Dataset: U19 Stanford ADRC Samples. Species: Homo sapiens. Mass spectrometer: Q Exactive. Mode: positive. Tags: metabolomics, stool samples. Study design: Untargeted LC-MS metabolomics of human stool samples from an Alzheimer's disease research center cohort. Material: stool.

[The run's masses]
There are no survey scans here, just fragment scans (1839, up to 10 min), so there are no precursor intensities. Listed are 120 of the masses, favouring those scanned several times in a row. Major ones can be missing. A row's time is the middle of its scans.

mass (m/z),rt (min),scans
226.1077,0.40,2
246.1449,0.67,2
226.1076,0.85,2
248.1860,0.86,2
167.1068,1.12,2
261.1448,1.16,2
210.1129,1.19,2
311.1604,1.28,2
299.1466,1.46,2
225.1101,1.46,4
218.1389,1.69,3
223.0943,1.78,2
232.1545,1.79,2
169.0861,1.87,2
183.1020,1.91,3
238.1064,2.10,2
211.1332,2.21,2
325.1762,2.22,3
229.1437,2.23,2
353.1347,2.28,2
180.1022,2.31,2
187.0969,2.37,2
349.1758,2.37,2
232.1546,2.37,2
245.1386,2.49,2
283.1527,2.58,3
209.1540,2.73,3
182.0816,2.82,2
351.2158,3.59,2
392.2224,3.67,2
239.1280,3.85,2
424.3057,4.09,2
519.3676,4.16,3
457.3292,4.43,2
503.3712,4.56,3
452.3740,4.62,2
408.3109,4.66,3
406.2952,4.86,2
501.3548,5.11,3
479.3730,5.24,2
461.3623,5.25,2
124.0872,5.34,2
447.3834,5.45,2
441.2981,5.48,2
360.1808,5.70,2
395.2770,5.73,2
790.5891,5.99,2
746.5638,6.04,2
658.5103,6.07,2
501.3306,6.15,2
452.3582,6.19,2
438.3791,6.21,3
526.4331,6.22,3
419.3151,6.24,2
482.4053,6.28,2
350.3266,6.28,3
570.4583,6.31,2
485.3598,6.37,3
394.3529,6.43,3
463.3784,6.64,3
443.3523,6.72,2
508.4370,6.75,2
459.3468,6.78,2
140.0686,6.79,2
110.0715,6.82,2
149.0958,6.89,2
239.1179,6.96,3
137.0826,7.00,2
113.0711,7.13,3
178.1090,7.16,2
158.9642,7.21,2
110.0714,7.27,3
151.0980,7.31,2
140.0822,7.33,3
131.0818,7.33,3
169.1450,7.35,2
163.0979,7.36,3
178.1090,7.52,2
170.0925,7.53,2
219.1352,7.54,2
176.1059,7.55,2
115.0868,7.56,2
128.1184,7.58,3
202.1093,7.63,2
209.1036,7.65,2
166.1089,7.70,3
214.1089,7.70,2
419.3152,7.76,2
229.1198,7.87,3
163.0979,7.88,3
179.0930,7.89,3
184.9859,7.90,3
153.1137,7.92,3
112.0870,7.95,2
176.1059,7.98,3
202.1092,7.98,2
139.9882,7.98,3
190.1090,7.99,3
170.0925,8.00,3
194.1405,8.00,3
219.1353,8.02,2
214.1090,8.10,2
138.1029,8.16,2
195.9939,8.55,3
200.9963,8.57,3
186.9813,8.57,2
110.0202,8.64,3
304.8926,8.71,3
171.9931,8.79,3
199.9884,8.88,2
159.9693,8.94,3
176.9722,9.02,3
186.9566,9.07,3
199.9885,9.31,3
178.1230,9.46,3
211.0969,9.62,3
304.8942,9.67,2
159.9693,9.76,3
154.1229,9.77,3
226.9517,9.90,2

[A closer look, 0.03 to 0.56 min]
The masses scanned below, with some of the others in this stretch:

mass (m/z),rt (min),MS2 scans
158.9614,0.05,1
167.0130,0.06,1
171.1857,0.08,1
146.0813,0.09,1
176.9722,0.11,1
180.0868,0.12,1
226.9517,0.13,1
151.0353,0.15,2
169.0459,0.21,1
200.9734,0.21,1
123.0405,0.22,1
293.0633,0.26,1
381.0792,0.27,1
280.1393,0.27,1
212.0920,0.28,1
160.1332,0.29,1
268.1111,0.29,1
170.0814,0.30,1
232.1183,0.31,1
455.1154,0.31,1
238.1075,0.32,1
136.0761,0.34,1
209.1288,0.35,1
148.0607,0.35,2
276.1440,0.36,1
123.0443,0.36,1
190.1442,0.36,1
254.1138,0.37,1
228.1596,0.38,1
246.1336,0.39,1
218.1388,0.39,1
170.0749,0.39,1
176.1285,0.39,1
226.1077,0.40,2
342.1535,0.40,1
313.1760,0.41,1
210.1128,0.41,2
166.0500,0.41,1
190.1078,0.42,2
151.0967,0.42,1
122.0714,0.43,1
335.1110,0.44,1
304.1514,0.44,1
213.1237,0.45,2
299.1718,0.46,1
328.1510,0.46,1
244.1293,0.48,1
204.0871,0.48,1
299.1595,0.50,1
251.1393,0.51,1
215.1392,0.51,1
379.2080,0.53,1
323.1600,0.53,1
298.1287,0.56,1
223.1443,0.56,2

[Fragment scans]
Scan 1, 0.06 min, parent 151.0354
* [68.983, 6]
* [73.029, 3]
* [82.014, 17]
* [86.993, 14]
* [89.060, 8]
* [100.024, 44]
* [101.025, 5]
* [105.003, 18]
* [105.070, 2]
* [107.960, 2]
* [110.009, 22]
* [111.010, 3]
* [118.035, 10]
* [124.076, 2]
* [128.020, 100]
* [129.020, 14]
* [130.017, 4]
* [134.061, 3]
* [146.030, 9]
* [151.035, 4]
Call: Probably not a sample metabolite as such: magnesium adduct ion, MgC5H7N2O2+.

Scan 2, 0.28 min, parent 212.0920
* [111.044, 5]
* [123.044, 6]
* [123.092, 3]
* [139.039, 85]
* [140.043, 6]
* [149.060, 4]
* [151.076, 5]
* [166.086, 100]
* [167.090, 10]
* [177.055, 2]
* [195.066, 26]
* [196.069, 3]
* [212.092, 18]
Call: C10H13NO4, seen as [M+H]+. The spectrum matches methyldopa, CC(N)(Cc1ccc(O)c(O)c1)C(=O)O (MSI level 2). Class: Phenylpropanoids and polyketides > Phenylpropanoic acids.
Annotated peaks:
- m/z 111.044 C6H7O2+
- m/z 123.044 C7H7O2+
- m/z 139.039 C7H7O3+
- m/z 149.060 C9H9O2+
- m/z 151.076 C9H11O2+
- m/z 166.086 C9H12NO2+
- m/z 177.055 C10H9O3+
- m/z 195.066 C10H11O4+
- m/z 212.092 C10H14NO4+ (precursor)

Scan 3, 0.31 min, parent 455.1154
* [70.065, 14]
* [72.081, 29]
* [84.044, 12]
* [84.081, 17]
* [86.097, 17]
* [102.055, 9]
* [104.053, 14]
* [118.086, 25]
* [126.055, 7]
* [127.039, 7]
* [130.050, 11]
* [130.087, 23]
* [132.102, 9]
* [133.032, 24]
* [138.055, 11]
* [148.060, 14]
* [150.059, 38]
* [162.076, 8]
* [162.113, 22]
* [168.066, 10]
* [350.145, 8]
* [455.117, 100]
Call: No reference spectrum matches. Formula candidates: C16H27N2O9S2+, score 0.81. Assuming C16H27N2O9S2+: fragment formulas: 350.145 C14H24NO9+, 168.066 C8H10NO3+, 162.113 C7H16NO3+, 162.076 C6H12NO4+, 150.059 C5H12NO2S+, 148.060 C5H10NO4+, 138.055 C7H8NO2+, 133.032 C5H9O2S+, 132.102 C6H14NO2+, 130.087 C6H12NO2+, 130.050 C5H8NO3+, 127.039 C6H7O3+, 126.055 C6H8NO2+, 118.086 C5H12NO2+, 104.053 C4H10NS+, 102.055 C4H8NO2+, 86.097 C5H12N+, 84.081 C5H10N+, 84.044 C4H6NO+, 72.081 C4H10N+, 70.065 C4H8N+.

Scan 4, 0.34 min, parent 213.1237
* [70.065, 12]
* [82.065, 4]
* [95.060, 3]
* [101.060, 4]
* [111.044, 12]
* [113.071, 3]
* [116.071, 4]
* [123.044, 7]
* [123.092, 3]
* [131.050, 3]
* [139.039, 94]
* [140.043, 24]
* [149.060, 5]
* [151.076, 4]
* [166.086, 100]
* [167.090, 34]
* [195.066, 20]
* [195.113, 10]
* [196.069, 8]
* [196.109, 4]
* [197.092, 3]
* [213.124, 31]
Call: Likely formula C10H16N2O3 ([M+H]+, ion C10H17N2O3+).
Annotated peaks:
- m/z 70.065 C4H8N+
- m/z 82.065 C5H8N+
- m/z 111.044 C6H7O2+
- m/z 123.044 C7H7O2+
- m/z 139.039 C7H7O3+
- m/z 149.060 C9H9O2+
- m/z 151.076 C9H11O2+
- m/z 166.086 C9H12NO2+
- m/z 195.113 C10H15N2O2+
- m/z 213.124 C10H17N2O3+ (precursor)

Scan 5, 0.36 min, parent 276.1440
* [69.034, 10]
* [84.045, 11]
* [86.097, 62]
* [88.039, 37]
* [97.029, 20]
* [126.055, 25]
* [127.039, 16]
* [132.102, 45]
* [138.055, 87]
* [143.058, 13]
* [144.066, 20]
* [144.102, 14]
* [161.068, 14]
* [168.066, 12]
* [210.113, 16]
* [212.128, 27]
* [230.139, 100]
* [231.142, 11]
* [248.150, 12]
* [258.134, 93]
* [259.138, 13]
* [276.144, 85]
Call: Composition C12H22NO6+; not identified further. Likely class: Carboxylic acids and derivatives.
Chance of each structure for C12H23NO7 [M+H-H2O]+:
- CC(C)CC(NC(C=O)C(O)C(O)C(O)CO)C(=O)O 0.25
- CC(C)CC(NCC(=O)C(O)C(O)C(O)CO)C(=O)O 0.06
- other 0.69
Annotated peaks:
- m/z 69.034 C4H5O+
- m/z 84.045 C4H6NO+
- m/z 86.097 C5H12N+
- m/z 88.039 C3H6NO2+
- m/z 97.029 C5H5O2+
- m/z 126.055 C6H8NO2+
- m/z 127.039 C6H7O3+
- m/z 132.102 C6H14NO2+
- m/z 138.055 C7H8NO2+
- m/z 144.066 C6H10NO3+
- m/z 144.102 C7H14NO2+
- m/z 210.113 C11H16NO3+
- m/z 212.128 C11H18NO3+
- m/z 230.139 C11H20NO4+
- m/z 248.150 C11H22NO5+
- m/z 258.134 C12H20NO5+
- m/z 276.144 C12H22NO6+ (precursor)

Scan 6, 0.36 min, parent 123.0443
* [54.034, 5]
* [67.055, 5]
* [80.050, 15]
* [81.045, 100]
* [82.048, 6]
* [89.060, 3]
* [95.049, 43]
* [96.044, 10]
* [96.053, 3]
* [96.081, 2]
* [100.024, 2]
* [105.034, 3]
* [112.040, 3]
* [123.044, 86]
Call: Likely formula C7H6O2 ([M+H]+, ion C7H7O2+).

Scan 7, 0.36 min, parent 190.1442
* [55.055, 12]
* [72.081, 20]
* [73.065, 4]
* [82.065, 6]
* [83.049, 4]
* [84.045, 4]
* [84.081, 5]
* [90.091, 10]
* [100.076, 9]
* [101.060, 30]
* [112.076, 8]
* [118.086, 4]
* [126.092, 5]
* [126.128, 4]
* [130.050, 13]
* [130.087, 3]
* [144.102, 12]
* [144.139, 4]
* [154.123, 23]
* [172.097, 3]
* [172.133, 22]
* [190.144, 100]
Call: Likely formula C9H19NO3 ([M+H]+, ion C9H20NO3+).
Chance of each structure for C9H19NO3 [M+H]+:
- CC(O)C(C)NCCCCC(=O)O (in silico) 0.08
- 5-(4-hydroxybutylamino)pentanoic acid, O=C(O)CCCCNCCCCO 0.07
- other 0.85
Annotated peaks:
- m/z 55.055 C4H7+
- m/z 72.081 C4H10N+
- m/z 73.065 C4H9O+
- m/z 82.065 C5H8N+
- m/z 83.049 C5H7O+
- m/z 84.045 C4H6NO+
- m/z 84.081 C5H10N+
- m/z 90.091 C4H12NO+
- m/z 100.076 C5H10NO+
- m/z 101.060 C5H9O2+
- m/z 112.076 C6H10NO+
- m/z 118.086 C5H12NO2+
- m/z 126.092 C7H12NO+
- m/z 126.128 C8H16N+
- m/z 130.087 C6H12NO2+
- m/z 144.102 C7H14NO2+
- m/z 144.139 C8H18NO+
- m/z 154.123 C9H16NO+
- m/z 172.133 C9H18NO2+
- m/z 190.144 C9H20NO3+ (precursor)

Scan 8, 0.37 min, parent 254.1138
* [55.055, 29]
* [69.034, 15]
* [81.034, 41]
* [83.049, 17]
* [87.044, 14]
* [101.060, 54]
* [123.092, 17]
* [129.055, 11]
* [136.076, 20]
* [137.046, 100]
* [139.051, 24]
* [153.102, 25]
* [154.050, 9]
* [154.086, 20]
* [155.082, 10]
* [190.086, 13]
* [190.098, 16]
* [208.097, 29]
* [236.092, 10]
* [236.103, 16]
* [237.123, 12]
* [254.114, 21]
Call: Best ion formula, uncertain: C11H16N3O4+.
Annotated peaks:
- m/z 55.055 C4H7+
- m/z 69.034 C4H5O+
- m/z 81.034 C5H5O+
- m/z 83.049 C5H7O+
- m/z 87.044 C4H7O2+
- m/z 101.060 C5H9O2+
- m/z 123.092 C7H11N2+
- m/z 129.055 C6H9O3+
- m/z 136.076 C8H10NO+
- m/z 153.102 C8H13N2O+
- m/z 154.050 C7H8NO3+
- m/z 154.086 C8H12NO2+
- m/z 155.082 C7H11N2O2+
- m/z 190.098 C10H12N3O+
- m/z 236.103 C11H14N3O3+
- m/z 254.114 C11H16N3O4+ (precursor)

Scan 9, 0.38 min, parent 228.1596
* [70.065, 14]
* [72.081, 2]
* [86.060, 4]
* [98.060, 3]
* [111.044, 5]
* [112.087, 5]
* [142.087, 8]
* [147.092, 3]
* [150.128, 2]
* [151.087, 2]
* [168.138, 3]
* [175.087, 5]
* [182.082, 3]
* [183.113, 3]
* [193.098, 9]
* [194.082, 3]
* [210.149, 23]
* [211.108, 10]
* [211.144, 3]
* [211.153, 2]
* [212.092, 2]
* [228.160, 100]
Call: Composition C12H22NO3+; not identified further.
Annotated peaks:
- m/z 70.065 C4H8N+
- m/z 72.081 C4H10N+
- m/z 86.060 C4H8NO+
- m/z 98.060 C5H8NO+
- m/z 111.044 C6H7O2+
- m/z 142.087 C7H12NO2+
- m/z 150.128 C10H16N+
- m/z 168.138 C10H18NO+
- m/z 210.149 C12H20NO2+
- m/z 228.160 C12H22NO3+ (precursor)

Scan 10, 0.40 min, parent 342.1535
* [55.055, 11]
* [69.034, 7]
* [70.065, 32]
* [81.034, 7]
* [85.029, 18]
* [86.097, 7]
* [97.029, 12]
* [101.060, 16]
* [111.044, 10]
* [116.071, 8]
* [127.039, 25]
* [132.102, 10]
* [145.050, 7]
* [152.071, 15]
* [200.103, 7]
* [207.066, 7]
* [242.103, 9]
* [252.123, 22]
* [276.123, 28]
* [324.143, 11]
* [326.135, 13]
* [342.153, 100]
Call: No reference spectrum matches. No formula scored well. Neutral losses: H2O to 324.143. By mass alone: 152.071 C8H10NO2+, 145.050 C6H9O4+, 132.102 C6H14NO2+, 127.039 C6H7O3+, 116.071 C5H10NO2+, 111.044 C6H7O2+, 101.060 C5H9O2+, 97.029 C5H5O2+, 86.097 C5H12N+, 85.029 C4H5O2+, 81.034 C5H5O+, 70.065 C4H8N+, 69.034 C4H5O+, 55.055 C4H7+.

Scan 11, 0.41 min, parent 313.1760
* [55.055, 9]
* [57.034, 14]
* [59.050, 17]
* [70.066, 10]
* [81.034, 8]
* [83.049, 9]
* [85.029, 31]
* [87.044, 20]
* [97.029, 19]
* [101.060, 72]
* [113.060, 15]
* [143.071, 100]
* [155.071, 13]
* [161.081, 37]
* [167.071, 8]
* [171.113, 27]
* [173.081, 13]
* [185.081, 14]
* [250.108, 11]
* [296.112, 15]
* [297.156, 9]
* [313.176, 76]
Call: Best ion formula, uncertain: C15H25N2O5+. This ion alone may not settle the call.
Annotated peaks:
- m/z 55.055 C4H7+
- m/z 57.034 C3H5O+
- m/z 59.050 C3H7O+
- m/z 70.066 C4H8N+
- m/z 81.034 C5H5O+
- m/z 83.049 C5H7O+
- m/z 85.029 C4H5O2+
- m/z 87.044 C4H7O2+
- m/z 97.029 C5H5O2+
- m/z 101.060 C5H9O2+
- m/z 113.060 C6H9O2+
- m/z 143.071 C7H11O3+
- m/z 155.071 C8H11O3+
- m/z 161.081 C7H13O4+
- m/z 167.071 C9H11O3+
- m/z 171.113 C8H15N2O2+
- m/z 173.081 C8H13O4+
- m/z 185.081 C9H13O4+
- m/z 250.108 C13H16NO4+
- m/z 313.176 C15H25N2O5+ (precursor)

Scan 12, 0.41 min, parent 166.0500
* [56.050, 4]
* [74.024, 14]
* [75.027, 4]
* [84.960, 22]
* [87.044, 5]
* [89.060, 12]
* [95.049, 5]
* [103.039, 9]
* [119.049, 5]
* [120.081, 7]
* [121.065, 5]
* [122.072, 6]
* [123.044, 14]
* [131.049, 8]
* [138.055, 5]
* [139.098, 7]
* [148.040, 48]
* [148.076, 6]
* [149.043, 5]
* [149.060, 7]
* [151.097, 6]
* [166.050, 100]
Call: Likely formula C8H7NO3 ([M+H]+, ion C8H8NO3+).

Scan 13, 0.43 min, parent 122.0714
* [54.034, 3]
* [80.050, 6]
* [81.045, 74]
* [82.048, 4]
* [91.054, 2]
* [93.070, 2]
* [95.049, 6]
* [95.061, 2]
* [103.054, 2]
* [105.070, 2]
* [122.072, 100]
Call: Composition C6H8N3+; not identified further. May be an in-source fragment.
Annotated peaks:
- m/z 54.034 C3H4N+
- m/z 80.050 C5H6N+
- m/z 81.045 C4H5N2+
- m/z 122.072 C6H8N3+ (precursor)

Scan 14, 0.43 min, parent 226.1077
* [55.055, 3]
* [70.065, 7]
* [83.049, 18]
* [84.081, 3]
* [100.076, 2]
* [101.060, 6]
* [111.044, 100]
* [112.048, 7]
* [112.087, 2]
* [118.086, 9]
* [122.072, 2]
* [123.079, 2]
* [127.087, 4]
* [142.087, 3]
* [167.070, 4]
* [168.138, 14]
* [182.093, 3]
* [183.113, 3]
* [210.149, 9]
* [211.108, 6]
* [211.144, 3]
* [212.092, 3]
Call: Composition C11H16NO4+; not identified further.
Annotated peaks:
- m/z 70.065 C4H8N+
- m/z 83.049 C5H7O+
- m/z 101.060 C5H9O2+
- m/z 111.044 C6H7O2+
- m/z 118.086 C5H12NO2+

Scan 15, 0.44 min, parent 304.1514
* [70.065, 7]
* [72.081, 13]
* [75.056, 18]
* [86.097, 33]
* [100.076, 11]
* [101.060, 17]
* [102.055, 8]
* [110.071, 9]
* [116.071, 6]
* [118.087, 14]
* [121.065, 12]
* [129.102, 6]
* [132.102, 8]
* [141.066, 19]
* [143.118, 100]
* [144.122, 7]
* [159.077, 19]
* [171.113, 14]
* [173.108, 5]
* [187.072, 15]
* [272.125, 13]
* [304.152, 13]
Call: Likely formula C12H21N3O6 ([M+H]+, ion C12H22N3O6+).
Chance of each structure for C12H21N3O6 [M+H]+:
- Gly-Ile-Asp, CCC(C)C(NC(=O)CN)C(=O)NC(CC(=O)O)C(=O)O 0.09
- Gly-Leu-Asp, CC(C)CC(NC(=O)CN)C(=O)NC(CC(=O)O)C(=O)O 0.04
- other 0.87
Annotated peaks:
- m/z 70.065 C4H8N+
- m/z 72.081 C4H10N+
- m/z 75.056 C2H7N2O+
- m/z 86.097 C5H12N+
- m/z 100.076 C5H10NO+
- m/z 101.060 C5H9O2+
- m/z 102.055 C4H8NO2+
- m/z 110.071 C5H8N3+
- m/z 116.071 C5H10NO2+
- m/z 118.087 C5H12NO2+
- m/z 121.065 C8H9O+
- m/z 129.102 C6H13N2O+
- m/z 132.102 C6H14NO2+
- m/z 141.066 C6H9N2O2+
- m/z 143.118 C7H15N2O+
- m/z 159.077 C6H11N2O3+
- m/z 171.113 C8H15N2O2+
- m/z 173.108 C11H13N2+
- m/z 187.072 C7H11N2O4+
- m/z 272.125 C11H18N3O5+
- m/z 304.152 C12H22N3O6+ (precursor)

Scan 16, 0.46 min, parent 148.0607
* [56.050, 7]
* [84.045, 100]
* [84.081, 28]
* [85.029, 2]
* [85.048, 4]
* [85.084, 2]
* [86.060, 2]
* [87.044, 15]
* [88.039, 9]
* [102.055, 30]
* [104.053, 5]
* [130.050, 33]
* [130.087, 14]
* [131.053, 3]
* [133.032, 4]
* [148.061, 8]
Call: Composition C5H10NO4+; not identified further. Likely class: Carboxylic acids and derivatives. May be an in-source fragment.
Annotated peaks:
- m/z 56.050 C3H6N+
- m/z 84.045 C4H6NO+
- m/z 87.044 C4H7O2+
- m/z 88.039 C3H6NO2+
- m/z 102.055 C4H8NO2+
- m/z 130.050 C5H8NO3+
- m/z 148.061 C5H10NO4+ (precursor)

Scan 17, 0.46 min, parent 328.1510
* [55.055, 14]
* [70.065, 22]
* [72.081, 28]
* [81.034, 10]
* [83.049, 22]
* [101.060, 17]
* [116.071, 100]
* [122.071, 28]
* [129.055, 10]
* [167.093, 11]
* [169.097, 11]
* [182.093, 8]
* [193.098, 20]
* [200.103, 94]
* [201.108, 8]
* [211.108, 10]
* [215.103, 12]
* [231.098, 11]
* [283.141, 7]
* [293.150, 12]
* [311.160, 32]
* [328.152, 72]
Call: Best ion formula, uncertain: C14H22N3O6+.
Annotated peaks:
- m/z 55.055 C4H7+
- m/z 70.065 C4H8N+
- m/z 72.081 C4H10N+
- m/z 81.034 C5H5O+
- m/z 83.049 C5H7O+
- m/z 101.060 C5H9O2+
- m/z 116.071 C5H10NO2+
- m/z 122.071 C6H8N3+
- m/z 129.055 C6H9O3+
- m/z 169.097 C8H13N2O2+
- m/z 182.093 C8H12N3O2+
- m/z 193.098 C10H13N2O2+
- m/z 200.103 C8H14N3O3+
- m/z 211.108 C10H15N2O3+
- m/z 215.103 C9H15N2O4+
- m/z 231.098 C9H15N2O5+
- m/z 328.152 C14H22N3O6+ (precursor)

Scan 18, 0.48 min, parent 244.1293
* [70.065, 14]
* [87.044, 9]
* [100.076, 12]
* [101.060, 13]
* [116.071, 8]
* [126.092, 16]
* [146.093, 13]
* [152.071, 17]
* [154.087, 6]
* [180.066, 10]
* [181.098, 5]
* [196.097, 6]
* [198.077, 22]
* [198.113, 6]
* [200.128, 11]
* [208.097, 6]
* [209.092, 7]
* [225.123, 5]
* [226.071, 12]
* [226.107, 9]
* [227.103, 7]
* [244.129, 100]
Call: Composition C10H18N3O4+; not identified further.
Annotated peaks:
- m/z 70.065 C4H8N+
- m/z 87.044 C4H7O2+
- m/z 100.076 C5H10NO+
- m/z 101.060 C5H9O2+
- m/z 116.071 C5H10NO2+
- m/z 126.092 C7H12NO+
- m/z 146.093 C5H12N3O2+
- m/z 152.071 C8H10NO2+
- m/z 154.087 C8H12NO2+
- m/z 180.066 C9H10NO3+
- m/z 181.098 C9H13N2O2+
- m/z 198.077 C9H12NO4+
- m/z 209.092 C10H13N2O3+
- m/z 227.103 C10H15N2O4+
- m/z 244.129 C10H18N3O4+ (precursor)

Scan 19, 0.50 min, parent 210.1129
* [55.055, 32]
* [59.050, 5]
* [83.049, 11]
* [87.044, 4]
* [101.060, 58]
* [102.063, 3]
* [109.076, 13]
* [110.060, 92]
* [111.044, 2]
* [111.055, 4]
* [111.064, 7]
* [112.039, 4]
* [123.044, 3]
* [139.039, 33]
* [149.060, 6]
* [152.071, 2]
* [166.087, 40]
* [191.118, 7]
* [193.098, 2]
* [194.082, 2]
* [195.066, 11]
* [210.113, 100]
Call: Composition C11H16NO3+; not identified further.
Chance of each structure for C11H15NO3 [M+H]+:
- 5-(4-methyl-2-oxo-1-pyridinyl)pentanoic acid, Cc1ccn(CCCCC(=O)O)c(=O)c1 0.06
- 5-(3-methyl-2-oxo-1-pyridinyl)pentanoic acid, Cc1cccn(CCCCC(=O)O)c1=O 0.04
- other 0.90
Annotated peaks:
- m/z 55.055 C4H7+
- m/z 59.050 C3H7O+
- m/z 83.049 C5H7O+
- m/z 87.044 C4H7O2+
- m/z 101.060 C5H9O2+
- m/z 110.060 C6H8NO+
- m/z 112.039 C5H6NO2+
- m/z 139.039 C7H7O3+
- m/z 149.060 C9H9O2+
- m/z 166.087 C9H12NO2+
- m/z 210.113 C11H16NO3+ (precursor)

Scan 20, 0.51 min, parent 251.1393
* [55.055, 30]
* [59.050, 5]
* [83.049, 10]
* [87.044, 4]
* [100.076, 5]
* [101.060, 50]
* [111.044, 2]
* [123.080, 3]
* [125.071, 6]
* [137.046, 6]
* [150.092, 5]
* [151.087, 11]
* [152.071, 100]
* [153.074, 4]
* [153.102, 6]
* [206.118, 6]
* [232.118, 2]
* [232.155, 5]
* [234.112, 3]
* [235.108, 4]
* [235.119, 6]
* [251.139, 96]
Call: Composition C13H19N2O3+; not identified further.
Annotated peaks:
- m/z 55.055 C4H7+
- m/z 59.050 C3H7O+
- m/z 83.049 C5H7O+
- m/z 87.044 C4H7O2+
- m/z 100.076 C5H10NO+
- m/z 101.060 C5H9O2+
- m/z 125.071 C6H9N2O+
- m/z 150.092 C9H12NO+
- m/z 151.087 C8H11N2O+
- m/z 152.071 C8H10NO2+
- m/z 153.102 C8H13N2O+
- m/z 206.118 C12H16NO2+
- m/z 235.108 C12H15N2O3+
- m/z 251.139 C13H19N2O3+ (precursor)

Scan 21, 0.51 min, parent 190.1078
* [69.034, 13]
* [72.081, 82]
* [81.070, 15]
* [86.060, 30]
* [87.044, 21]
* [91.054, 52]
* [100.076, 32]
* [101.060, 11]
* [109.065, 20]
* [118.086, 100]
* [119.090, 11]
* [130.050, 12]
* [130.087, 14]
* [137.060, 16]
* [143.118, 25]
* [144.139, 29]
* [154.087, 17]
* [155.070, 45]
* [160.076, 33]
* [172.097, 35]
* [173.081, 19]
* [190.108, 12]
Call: Composition C8H16NO4+; not identified further.
Annotated peaks:
- m/z 69.034 C4H5O+
- m/z 72.081 C4H10N+
- m/z 81.070 C6H9+
- m/z 86.060 C4H8NO+
- m/z 87.044 C4H7O2+
- m/z 91.054 C7H7+
- m/z 100.076 C5H10NO+
- m/z 101.060 C5H9O2+
- m/z 109.065 C7H9O+
- m/z 118.086 C5H12NO2+
- m/z 130.050 C5H8NO3+
- m/z 130.087 C6H12NO2+
- m/z 137.060 C8H9O2+
- m/z 154.087 C8H12NO2+
- m/z 155.070 C8H11O3+
- m/z 172.097 C8H14NO3+
- m/z 173.081 C8H13O4+
- m/z 190.108 C8H16NO4+ (precursor)

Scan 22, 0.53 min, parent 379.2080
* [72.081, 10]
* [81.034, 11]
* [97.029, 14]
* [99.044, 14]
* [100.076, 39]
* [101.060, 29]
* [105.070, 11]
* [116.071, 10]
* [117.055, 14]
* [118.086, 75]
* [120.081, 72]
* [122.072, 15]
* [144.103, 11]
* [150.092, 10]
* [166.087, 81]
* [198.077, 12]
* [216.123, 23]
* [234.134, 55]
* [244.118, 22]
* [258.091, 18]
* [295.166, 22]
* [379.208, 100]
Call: Likely formula C16H30N2O8 ([M+H]+, ion C16H31N2O8+).
Chance of each structure for C16H30N2O8 [M+H]+:
- CC(C)C(NC(=O)C(NCC(=O)C(O)C(O)C(O)CO)C(C)C)C(=O)O (in silico) 0.14
- other 0.86
Annotated peaks:
- m/z 72.081 C4H10N+
- m/z 81.034 C5H5O+
- m/z 97.029 C5H5O2+
- m/z 99.044 C5H7O2+
- m/z 100.076 C5H10NO+
- m/z 101.060 C5H9O2+
- m/z 105.070 C8H9+
- m/z 116.071 C5H10NO2+
- m/z 117.055 C5H9O3+
- m/z 118.086 C5H12NO2+
- m/z 120.081 C8H10N+
- m/z 144.103 C7H14NO2+
- m/z 150.092 C9H12NO+
- m/z 166.087 C9H12NO2+
- m/z 198.077 C9H12NO4+
- m/z 216.123 C10H18NO4+
- m/z 234.134 C10H20NO5+
- m/z 244.118 C11H18NO5+
- m/z 295.166 C15H23N2O4+
- m/z 379.208 C16H31N2O8+ (precursor)

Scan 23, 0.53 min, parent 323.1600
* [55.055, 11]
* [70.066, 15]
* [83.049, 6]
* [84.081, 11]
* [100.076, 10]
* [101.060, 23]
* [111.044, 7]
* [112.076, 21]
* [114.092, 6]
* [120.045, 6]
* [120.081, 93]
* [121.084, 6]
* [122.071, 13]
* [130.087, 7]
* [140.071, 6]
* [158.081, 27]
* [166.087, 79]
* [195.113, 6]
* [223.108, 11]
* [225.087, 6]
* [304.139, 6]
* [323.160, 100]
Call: Likely formula C16H22N2O5 ([M+H]+, ion C16H23N2O5+). Likely class: Carboxylic acids and derivatives.
Chance of each structure for C16H22N2O5 [M+H]+:
- CCC(O)C(=O)NC(C)C(=O)NC(Cc1ccccc1)C(=O)O 0.09
- CCOC(=O)CCC(N)C(=O)NC(Cc1ccccc1)C(=O)O 0.04
- other 0.87
Annotated peaks:
- m/z 55.055 C4H7+
- m/z 70.066 C4H8N+
- m/z 83.049 C5H7O+
- m/z 84.081 C5H10N+
- m/z 100.076 C5H10NO+
- m/z 101.060 C5H9O2+
- m/z 111.044 C6H7O2+
- m/z 112.076 C6H10NO+
- m/z 114.092 C6H12NO+
- m/z 120.045 C7H6NO+
- m/z 120.081 C8H10N+
- m/z 130.087 C6H12NO2+
- m/z 140.071 C7H10NO2+
- m/z 158.081 C7H12NO3+
- m/z 166.087 C9H12NO2+
- m/z 195.113 C10H15N2O2+
- m/z 223.108 C11H15N2O3+
- m/z 225.087 C10H13N2O4+
- m/z 323.160 C16H23N2O5+ (precursor)

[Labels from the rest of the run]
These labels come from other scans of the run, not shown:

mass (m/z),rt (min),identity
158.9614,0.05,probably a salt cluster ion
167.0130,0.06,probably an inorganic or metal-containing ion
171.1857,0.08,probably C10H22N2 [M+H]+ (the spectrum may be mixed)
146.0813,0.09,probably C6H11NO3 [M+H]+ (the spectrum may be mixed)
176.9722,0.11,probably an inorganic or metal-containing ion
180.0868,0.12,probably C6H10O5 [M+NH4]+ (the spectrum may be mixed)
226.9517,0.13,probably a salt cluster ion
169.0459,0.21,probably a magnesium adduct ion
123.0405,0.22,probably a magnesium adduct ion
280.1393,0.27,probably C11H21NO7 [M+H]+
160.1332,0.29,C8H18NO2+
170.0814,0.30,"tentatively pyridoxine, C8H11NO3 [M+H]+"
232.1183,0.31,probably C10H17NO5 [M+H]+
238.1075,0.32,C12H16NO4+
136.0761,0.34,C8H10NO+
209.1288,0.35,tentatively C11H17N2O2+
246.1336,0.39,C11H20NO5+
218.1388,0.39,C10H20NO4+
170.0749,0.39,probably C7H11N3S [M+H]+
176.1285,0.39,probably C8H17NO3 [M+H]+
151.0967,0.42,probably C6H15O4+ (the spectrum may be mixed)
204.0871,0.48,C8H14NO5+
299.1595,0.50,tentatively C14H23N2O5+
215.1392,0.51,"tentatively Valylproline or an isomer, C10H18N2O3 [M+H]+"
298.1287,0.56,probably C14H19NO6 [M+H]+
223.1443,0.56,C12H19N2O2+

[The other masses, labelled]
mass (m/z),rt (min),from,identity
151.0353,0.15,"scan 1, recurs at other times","probably a magnesium adduct ion (perhaps background, or a peak's tail)"
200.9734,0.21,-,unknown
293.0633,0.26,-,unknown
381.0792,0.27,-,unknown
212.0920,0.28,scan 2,"putatively methyldopa, C10H13NO4 [M+H]+"
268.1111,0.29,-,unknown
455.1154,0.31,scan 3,unknown
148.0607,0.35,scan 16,C5H10NO4+
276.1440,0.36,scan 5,C12H22NO6+
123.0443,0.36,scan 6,probably C7H6O2 [M+H]+
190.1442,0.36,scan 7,probably C9H19NO3 [M+H]+
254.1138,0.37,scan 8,tentatively C11H16N3O4+
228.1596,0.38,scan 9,C12H22NO3+
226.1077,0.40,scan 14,C11H16NO4+
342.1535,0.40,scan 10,unknown
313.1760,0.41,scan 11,tentatively C15H25N2O5+
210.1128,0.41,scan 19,C11H16NO3+
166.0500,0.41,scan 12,probably C8H7NO3 [M+H]+
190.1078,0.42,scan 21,C8H16NO4+
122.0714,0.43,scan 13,C6H8N3+
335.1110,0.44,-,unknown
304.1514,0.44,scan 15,probably C12H21N3O6 [M+H]+
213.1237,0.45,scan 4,probably C10H16N2O3 [M+H]+
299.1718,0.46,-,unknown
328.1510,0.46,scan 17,tentatively C14H22N3O6+
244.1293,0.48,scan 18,C10H18N3O4+
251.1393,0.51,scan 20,C13H19N2O3+
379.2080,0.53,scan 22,probably C16H30N2O8 [M+H]+
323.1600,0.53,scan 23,probably C16H22N2O5 [M+H]+